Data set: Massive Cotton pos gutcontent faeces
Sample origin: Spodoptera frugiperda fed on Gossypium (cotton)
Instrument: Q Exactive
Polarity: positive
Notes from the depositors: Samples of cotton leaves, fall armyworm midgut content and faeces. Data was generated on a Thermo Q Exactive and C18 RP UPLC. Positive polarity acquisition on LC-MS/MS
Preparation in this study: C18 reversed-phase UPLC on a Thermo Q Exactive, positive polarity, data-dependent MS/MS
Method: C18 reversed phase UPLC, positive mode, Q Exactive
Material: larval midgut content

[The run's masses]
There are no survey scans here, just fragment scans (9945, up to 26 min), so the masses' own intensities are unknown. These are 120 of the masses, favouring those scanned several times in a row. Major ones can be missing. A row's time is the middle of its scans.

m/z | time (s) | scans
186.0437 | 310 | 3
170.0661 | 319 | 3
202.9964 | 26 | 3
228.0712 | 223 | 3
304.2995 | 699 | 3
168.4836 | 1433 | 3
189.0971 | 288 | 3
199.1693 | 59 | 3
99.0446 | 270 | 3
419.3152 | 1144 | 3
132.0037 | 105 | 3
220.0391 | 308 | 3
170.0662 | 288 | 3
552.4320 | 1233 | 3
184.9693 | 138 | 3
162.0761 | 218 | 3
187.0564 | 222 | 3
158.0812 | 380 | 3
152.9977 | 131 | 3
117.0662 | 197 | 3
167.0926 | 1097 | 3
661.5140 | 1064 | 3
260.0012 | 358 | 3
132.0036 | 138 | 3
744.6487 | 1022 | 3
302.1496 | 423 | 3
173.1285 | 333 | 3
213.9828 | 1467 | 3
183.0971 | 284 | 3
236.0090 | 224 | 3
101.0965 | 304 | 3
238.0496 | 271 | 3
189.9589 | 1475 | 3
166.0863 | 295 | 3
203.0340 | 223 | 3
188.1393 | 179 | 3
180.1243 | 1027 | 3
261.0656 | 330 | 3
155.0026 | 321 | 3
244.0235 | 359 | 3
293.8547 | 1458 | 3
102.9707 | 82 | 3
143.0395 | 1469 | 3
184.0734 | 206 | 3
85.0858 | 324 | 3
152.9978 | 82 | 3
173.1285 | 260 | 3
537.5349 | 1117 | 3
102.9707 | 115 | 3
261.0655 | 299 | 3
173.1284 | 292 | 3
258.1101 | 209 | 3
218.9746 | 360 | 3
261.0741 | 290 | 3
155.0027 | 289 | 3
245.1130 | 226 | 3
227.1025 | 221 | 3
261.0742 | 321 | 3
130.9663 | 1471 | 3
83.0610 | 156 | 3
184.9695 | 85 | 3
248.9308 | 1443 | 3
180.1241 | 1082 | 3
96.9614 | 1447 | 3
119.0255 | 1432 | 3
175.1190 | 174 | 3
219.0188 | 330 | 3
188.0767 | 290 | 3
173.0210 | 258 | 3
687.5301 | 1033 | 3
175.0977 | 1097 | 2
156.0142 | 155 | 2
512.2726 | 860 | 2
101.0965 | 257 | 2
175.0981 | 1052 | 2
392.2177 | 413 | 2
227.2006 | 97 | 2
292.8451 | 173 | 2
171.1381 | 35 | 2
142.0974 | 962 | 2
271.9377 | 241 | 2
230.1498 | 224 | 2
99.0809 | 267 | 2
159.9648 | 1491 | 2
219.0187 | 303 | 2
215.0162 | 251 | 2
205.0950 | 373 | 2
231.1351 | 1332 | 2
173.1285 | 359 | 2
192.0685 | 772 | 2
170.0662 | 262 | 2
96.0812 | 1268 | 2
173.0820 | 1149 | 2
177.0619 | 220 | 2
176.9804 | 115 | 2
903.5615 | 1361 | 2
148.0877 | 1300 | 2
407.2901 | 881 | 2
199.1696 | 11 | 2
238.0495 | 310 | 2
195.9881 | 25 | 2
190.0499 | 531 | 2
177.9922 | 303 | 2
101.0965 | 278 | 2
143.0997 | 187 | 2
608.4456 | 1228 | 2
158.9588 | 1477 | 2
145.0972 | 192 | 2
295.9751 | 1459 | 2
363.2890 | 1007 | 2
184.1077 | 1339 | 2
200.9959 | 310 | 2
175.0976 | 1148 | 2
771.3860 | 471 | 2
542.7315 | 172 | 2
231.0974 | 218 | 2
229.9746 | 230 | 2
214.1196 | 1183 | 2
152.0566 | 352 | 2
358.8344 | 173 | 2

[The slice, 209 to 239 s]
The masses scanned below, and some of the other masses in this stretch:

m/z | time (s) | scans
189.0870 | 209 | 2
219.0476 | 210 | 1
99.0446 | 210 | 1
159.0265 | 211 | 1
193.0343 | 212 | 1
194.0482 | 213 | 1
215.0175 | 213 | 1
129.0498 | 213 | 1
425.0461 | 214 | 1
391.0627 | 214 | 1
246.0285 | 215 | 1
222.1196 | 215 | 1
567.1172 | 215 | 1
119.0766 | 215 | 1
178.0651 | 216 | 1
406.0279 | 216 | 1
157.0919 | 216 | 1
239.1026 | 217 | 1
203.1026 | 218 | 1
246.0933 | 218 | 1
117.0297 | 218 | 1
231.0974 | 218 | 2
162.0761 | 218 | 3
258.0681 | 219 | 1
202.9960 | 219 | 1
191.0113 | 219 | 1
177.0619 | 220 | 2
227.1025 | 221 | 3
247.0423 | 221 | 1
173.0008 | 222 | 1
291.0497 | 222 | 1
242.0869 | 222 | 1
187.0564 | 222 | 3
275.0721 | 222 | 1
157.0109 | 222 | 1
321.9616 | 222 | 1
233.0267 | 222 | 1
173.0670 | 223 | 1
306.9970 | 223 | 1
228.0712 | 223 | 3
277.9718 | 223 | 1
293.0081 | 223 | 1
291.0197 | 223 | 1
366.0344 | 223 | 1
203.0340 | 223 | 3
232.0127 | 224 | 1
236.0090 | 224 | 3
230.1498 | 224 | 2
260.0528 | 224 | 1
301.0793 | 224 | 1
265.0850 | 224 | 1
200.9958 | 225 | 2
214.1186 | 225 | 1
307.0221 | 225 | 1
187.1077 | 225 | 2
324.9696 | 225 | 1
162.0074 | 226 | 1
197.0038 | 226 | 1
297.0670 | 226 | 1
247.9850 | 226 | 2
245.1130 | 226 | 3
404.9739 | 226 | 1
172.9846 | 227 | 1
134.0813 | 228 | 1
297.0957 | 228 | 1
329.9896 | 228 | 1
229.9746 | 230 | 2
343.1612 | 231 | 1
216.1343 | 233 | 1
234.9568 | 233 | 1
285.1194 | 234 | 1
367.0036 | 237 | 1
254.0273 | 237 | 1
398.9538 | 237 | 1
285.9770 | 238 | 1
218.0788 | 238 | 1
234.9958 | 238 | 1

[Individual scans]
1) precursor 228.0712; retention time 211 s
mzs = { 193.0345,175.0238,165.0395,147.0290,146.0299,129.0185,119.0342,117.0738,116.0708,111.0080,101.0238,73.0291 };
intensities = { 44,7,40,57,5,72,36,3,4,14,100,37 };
C6H14NO8+; most likely C6H10O8 as [M+NH4]+. No structure assigned.
Candidates for C6H10O8 [M+NH4]+, with the chance of each:
5-formyloxy-2,3,4,5-tetrahydroxypentanoic acid, O=COC(O)C(O)C(O)C(O)C(=O)O: 14%
Mucic acid, O=C(O)C(O)C(O)C(O)C(O)C(=O)O: 5%
something else: 81%
Peak assignments:
193.0345 C6H9O7+ loss of H2O + NH3
175.0238 C6H7O6+ loss of 2 H2O + NH3
165.0395 C5H9O6+ loss of CH5NO2
147.0290 C5H7O5+
129.0185 C5H5O4+
119.0342 C4H7O4+
111.0080 C5H3O3+
101.0238 C4H5O3+
73.0291 C3H5O2+

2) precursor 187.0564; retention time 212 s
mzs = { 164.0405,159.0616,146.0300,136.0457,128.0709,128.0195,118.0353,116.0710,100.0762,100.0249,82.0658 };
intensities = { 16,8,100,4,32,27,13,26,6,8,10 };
Reads as magnesium adduct ion (MgC5H11N2O4+).

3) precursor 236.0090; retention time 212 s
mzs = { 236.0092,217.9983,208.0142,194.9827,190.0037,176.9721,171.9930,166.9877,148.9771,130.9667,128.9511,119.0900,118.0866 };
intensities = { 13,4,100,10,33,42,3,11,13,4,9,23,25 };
Likely inorganic or metal-containing ion.

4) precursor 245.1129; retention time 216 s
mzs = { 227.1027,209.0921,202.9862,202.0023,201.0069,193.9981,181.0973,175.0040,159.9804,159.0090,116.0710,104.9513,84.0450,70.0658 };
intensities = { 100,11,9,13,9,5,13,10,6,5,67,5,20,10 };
Composition C10H17N2O5+; not identified further. Another ion of the same compound would help confirm this.
Peak assignments:
227.1027 C10H15N2O4+ loss of H2O
209.0921 C10H13N2O3+ loss of 2 H2O
181.0973 C9H13N2O2+ loss of CH2O2 + H2O
116.0710 C5H10NO2+
84.0450 C4H6NO+
70.0658 C4H8N+

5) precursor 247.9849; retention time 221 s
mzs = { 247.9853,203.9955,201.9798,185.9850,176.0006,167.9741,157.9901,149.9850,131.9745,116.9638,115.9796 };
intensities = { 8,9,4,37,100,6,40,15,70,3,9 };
Reads as iron adduct ion (FeC6H10NO6+).

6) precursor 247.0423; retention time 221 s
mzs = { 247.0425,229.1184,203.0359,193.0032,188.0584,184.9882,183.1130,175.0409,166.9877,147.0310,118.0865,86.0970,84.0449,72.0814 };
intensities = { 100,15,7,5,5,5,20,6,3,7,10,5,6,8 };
Low-mass fragments fit 84.0449 C4H6NO+. Commonly read as 84.0449 (glutamate or glutamine fragment), though other structures fit. Formula: undetermined. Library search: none.

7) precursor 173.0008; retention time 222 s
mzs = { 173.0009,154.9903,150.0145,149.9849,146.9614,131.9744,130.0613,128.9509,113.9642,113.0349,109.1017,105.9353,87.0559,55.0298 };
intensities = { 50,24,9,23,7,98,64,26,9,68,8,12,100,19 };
Reads as iron adduct ion (FeC4H9N2O2+).

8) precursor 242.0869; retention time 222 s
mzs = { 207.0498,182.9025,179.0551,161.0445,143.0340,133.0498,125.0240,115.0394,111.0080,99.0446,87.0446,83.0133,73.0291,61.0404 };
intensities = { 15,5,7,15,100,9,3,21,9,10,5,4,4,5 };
C7H16NO8+; most likely C7H12O8 as [M+NH4]+. No structure assigned. Likely class: Organooxygen compounds.
Candidates for C7H12O8 [M+NH4]+, with the chance of each:
2,3,5-trihydroxy-4-methoxyhexanedioic acid, COC(C(O)C(=O)O)C(O)C(O)C(=O)O: 5%
O=COCC(O)C(O)C(O)C(O)C(=O)O (in silico): 5%
2,3,4-trihydroxy-5-methoxyhexanedioic acid, COC(C(=O)O)C(O)C(O)C(O)C(=O)O (in silico): 3%
something else: 87%
Peak assignments:
207.0498 C7H11O7+ loss of H2O + NH3
179.0551 C6H11O6+ loss of CH5NO2
161.0445 C6H9O5+
143.0340 C6H7O4+
133.0498 C5H9O4+
115.0394 C5H7O3+
111.0080 C5H3O3+
99.0446 C5H7O2+
87.0446 C4H7O2+
73.0291 C3H5O2+

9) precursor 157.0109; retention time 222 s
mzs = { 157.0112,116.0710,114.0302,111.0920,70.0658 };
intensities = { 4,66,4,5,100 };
Formula: undetermined. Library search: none.

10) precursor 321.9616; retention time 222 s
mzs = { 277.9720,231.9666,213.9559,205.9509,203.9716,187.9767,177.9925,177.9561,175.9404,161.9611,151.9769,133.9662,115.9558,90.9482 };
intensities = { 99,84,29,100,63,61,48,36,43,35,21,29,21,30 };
Likely inorganic or metal-containing ion.

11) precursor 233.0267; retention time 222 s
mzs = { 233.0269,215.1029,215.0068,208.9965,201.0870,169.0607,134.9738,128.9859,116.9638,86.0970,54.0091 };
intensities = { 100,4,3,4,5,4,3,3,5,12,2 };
Comes out with scan 1, and together they fit one molecule, C6H10O8, as [M+NH4]+ there and [M+Na]+ here. Without that clue: Formula: undetermined. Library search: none.

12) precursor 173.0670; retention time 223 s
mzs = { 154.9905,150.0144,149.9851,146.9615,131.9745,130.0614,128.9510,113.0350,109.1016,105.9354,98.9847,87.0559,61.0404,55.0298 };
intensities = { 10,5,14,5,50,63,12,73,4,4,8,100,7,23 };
C5H9N4O3+; most likely C5H8N4O3 as [M+H]+. No structure assigned.
Peak assignments:
130.0614 C4H8N3O2+ loss of HNCO
113.0350 C4H5N2O2+ loss of CH4N2O
87.0559 C3H7N2O+ loss of C2H2N2O2
55.0298 C2H3N2+

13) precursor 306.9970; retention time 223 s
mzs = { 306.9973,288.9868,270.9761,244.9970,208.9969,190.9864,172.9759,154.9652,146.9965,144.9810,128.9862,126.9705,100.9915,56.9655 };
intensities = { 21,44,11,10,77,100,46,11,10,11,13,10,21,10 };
Reads as calcium adduct ion (CaC8H11O10+).

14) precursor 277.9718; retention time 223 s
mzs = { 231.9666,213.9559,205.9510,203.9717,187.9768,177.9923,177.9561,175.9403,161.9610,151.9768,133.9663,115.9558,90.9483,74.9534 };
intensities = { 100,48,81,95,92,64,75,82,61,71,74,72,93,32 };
Likely inorganic or metal-containing ion.

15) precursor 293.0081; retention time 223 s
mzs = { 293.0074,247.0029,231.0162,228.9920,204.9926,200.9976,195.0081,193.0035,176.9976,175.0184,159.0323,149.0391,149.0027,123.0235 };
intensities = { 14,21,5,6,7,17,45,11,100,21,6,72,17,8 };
Losses from the precursor: CH2O2 to 247.0029. Candidate ion formulas, none certain: C8H11N2O6P2+ 0.18. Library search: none.

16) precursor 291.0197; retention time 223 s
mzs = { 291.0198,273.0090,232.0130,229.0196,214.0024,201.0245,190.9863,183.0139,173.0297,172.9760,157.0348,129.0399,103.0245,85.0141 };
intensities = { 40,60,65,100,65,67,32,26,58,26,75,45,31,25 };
Losses from the precursor: H2O to 273.0090. Formula: undetermined. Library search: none.

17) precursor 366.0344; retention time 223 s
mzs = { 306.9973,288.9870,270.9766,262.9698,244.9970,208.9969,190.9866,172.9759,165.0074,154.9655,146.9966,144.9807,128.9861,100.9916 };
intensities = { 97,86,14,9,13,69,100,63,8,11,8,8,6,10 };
Likely inorganic or metal-containing ion.

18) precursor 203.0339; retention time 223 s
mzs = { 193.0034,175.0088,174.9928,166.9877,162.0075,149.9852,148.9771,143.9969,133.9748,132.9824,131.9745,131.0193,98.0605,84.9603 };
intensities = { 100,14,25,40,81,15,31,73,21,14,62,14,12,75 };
Reads as calcium adduct ion (CaC6H10N3ONa+).

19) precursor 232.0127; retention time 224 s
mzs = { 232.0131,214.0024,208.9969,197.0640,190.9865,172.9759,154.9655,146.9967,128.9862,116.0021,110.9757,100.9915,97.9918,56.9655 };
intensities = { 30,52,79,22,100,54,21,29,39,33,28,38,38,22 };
Reads as calcium adduct ion (CaC6H10NO6+).

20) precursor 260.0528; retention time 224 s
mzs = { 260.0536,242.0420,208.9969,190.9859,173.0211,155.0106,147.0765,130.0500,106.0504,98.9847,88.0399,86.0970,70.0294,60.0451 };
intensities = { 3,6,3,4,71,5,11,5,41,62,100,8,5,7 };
Tentatively glycero-3-phosphoserine, NC(COP(=O)(O)OCC(O)CO)C(=O)O (C6H14NO8P, [M+H]+). Likely class: Glycerophospholipids.
Candidates for C6H14NO8P [M+H]+, with the chance of each:
glycero-3-phosphoserine, NC(COP(=O)(O)OCC(O)CO)C(=O)O: 65%
NC(COP(=O)(O)OC(CO)CO)C(=O)O: 5%
something else: 30%
Peak assignments:
260.0536 precursor
242.0420 C6H13NO7P+ loss of H2O
173.0211 C3H10O6P+ loss of C3H5NO2
155.0106 C3H8O5P+
130.0500 C5H8NO3+
106.0504 C3H8NO3+
98.9847 H4O4P+
88.0399 C3H6NO2+
86.0970 C5H12N+
70.0294 C3H4NO+
60.0451 C2H6NO+

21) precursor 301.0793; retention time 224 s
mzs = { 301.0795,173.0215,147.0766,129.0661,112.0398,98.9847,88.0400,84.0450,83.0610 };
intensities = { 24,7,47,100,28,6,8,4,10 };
Composition C8H18N2O8P+; not identified further. Another ion of the same compound would help confirm this.
Peak assignments:
301.0795 precursor
173.0215 C3H10O6P+
147.0766 C5H11N2O3+
129.0661 C5H9N2O2+
112.0398 C5H6NO2+
98.9847 H4O4P+
88.0400 C3H6NO2+
83.0610 C4H7N2+

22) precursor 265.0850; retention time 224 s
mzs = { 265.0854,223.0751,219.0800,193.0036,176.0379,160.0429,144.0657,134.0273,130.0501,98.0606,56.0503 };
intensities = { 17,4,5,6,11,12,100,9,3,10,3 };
C9H17N2O5S+; most likely C9H16N2O5S as [M+H]+. No structure assigned. Likely class: Carboxylic acids and derivatives.
Peak assignments:
265.0854 precursor
223.0751 C7H15N2O4S+ loss of C2H2O
219.0800 C8H15N2O3S+ loss of CH2O2
176.0379 C6H10NO3S+ loss of C3H7NO2
160.0429 C6H10NO2S+
144.0657 C6H10NO3+
134.0273 C4H8NO2S+
98.0606 C5H8NO+

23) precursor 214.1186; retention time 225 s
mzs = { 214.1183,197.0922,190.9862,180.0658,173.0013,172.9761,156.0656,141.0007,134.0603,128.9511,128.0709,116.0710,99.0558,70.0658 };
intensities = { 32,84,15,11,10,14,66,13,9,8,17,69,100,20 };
C9H16N3O3+; most likely C9H15N3O3 as [M+H]+. No structure assigned.
Peak assignments:
214.1183 precursor
197.0922 C9H13N2O3+ loss of NH3
156.0656 C7H10NO3+ loss of C2H6N2
134.0603 C8H8NO+
128.0709 C6H10NO2+ loss of C3H6N2O
116.0710 C5H10NO2+ loss of C4H6N2O
99.0558 C4H7N2O+
70.0658 C4H8N+

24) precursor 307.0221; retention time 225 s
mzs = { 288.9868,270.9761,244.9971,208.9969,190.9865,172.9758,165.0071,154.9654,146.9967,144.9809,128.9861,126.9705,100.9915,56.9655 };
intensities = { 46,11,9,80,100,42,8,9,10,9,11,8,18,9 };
Likely metal adduct ion.

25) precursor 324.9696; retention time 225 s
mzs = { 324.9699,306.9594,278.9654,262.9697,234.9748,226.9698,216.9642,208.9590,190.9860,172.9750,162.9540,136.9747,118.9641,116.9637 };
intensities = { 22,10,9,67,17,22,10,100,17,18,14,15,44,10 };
Likely inorganic or metal-containing ion.

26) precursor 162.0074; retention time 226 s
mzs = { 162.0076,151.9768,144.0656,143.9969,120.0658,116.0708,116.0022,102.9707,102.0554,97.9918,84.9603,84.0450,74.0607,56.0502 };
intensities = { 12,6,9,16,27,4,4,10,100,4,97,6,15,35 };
Reads as calcium adduct ion (CaC3H8NO4+).

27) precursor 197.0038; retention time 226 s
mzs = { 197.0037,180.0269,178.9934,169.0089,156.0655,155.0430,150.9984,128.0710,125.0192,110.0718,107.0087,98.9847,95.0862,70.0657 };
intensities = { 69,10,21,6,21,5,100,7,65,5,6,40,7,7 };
Losses from the precursor: H2O to 178.9934, CH2O2 to 150.9984. Candidate ion formulas, none certain: C5H10O4PS+ 0.09. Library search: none.

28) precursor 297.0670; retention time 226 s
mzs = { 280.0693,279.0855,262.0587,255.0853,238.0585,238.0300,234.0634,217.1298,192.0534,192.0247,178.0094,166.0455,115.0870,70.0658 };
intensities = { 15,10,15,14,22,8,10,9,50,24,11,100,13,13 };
Low-mass fragments fit 115.0870 C5H11N2O+, 70.0658 C4H8N+. Formula: undetermined. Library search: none.

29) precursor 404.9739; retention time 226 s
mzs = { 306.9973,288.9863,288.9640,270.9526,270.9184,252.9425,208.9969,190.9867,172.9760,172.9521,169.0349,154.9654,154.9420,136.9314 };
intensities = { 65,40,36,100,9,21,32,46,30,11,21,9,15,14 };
Likely inorganic or metal-containing ion.

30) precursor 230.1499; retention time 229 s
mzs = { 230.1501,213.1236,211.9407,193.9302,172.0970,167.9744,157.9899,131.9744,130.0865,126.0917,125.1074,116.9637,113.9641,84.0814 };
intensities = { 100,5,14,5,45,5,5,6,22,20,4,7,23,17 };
C10H20N3O3+; most likely C10H19N3O3 as [M+H]+. No structure assigned. Likely class: Carboxylic acids and derivatives.
Candidates for C10H19N3O3 [M+H]+, with the chance of each:
CC(=N)NCCCCC(NC(C)=O)C(=O)O (in silico): 15%
something else: 85%
Peak assignments:
230.1501 precursor
213.1236 C10H17N2O3+ loss of NH3
172.0970 C8H14NO3+ loss of C2H6N2
130.0865 C6H12NO2+
126.0917 C7H12NO+
125.1074 C7H13N2+
84.0814 C5H10N+

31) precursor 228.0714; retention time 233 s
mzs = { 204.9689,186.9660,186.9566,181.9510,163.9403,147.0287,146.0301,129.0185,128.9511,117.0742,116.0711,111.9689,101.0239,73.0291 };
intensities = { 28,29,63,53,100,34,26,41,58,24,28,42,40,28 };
Composition C6H14NO8+; not identified further. This scan alone may not settle the call.

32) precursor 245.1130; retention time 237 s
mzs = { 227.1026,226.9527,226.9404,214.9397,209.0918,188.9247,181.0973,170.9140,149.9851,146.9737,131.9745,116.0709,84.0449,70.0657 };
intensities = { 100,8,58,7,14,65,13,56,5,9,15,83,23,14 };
C10H17N2O5+; most likely C10H16N2O5 as [M+H]+. No structure assigned.
Candidates for C10H16N2O5 [M+H]+, with the chance of each:
Glu-Pro, NC(CCC(=O)O)C(=O)N1CCCC1C(=O)O: 48%
NC(CCC(=O)O)C(=O)N1CC(O)CC1C=O: 4%
something else: 48%
Peak assignments:
227.1026 C10H15N2O4+ loss of H2O
209.0918 C10H13N2O3+ loss of 2 H2O
181.0973 C9H13N2O2+ loss of CH2O2 + H2O
116.0709 C5H10NO2+
84.0449 C4H6NO+
70.0657 C4H8N+

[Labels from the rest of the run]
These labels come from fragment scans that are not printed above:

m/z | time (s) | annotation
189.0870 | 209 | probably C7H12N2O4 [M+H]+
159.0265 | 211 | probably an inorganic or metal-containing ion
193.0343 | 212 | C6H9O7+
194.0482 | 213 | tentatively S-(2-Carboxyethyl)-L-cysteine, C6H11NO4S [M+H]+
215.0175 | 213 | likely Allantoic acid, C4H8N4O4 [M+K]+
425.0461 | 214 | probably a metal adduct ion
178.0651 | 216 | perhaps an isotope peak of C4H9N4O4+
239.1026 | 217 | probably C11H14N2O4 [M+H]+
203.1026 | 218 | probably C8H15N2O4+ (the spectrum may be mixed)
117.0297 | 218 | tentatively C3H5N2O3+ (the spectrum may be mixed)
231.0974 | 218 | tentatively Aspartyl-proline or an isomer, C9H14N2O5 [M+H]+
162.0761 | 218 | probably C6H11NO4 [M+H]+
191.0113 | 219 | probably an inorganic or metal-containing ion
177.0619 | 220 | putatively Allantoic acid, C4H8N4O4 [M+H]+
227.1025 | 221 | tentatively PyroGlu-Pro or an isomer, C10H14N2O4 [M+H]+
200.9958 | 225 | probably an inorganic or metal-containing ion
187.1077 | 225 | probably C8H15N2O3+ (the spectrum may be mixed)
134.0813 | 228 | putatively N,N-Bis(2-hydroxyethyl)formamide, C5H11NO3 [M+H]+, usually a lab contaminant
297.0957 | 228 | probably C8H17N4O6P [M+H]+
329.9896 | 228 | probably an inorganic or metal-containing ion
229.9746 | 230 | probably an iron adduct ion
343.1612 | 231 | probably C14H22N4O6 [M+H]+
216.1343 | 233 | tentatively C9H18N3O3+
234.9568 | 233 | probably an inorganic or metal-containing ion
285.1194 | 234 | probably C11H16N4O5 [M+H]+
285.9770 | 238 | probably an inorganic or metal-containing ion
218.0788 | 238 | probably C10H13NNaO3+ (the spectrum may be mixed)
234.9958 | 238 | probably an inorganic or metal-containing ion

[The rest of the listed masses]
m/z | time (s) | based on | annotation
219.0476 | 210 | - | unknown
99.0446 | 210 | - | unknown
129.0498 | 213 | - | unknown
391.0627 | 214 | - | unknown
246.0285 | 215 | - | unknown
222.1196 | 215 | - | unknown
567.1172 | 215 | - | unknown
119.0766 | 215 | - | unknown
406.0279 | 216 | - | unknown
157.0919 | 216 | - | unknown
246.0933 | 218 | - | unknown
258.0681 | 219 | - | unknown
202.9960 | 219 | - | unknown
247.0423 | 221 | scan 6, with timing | probably [M+Na]+ of the molecule that gives 242.0869 (C7H12O8)
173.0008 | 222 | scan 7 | probably an iron adduct ion
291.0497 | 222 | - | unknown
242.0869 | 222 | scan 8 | probably C7H12O8 [M+NH4]+
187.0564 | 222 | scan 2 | probably a magnesium adduct ion
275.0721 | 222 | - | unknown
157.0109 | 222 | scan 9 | unknown
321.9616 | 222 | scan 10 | probably an inorganic or metal-containing ion
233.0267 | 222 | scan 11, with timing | probably [M+Na]+ of the molecule that gives 228.0712 (C6H10O8)
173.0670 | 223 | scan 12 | probably C5H8N4O3 [M+H]+
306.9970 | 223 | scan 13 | probably a calcium adduct ion
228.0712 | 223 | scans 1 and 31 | probably C6H10O8 [M+NH4]+
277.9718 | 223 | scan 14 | probably an inorganic or metal-containing ion
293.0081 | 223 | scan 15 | unknown
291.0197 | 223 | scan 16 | unknown
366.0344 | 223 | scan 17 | probably an inorganic or metal-containing ion
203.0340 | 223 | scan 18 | probably a calcium adduct ion
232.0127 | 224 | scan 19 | probably a calcium adduct ion
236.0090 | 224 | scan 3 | probably an inorganic or metal-containing ion
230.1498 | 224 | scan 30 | probably C10H19N3O3 [M+H]+
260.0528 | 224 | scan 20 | tentatively glycero-3-phosphoserine, C6H14NO8P [M+H]+
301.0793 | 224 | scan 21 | probably C8H18N2O8P+
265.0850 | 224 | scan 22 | probably C9H16N2O5S [M+H]+
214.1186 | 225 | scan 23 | probably C9H15N3O3 [M+H]+
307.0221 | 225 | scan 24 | probably a metal adduct ion
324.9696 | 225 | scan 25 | probably an inorganic or metal-containing ion
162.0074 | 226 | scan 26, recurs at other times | probably a calcium adduct ion (perhaps background, or a peak's tail)
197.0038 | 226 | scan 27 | unknown
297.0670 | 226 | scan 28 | unknown
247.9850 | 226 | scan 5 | probably an iron adduct ion
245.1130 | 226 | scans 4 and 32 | probably C10H16N2O5 [M+H]+
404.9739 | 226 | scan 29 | probably an inorganic or metal-containing ion
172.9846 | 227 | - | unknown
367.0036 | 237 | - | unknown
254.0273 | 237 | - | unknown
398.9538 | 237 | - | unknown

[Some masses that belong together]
- At 222 s, 2 masses probably come from one molecule, C7H12O8: 242.0869 [M+NH4]+ and 247.0423 [M+Na]+.
- At 223 s, 2 masses probably come from one molecule, C6H10O8: 228.0712 [M+NH4]+ and 233.0267 [M+Na]+.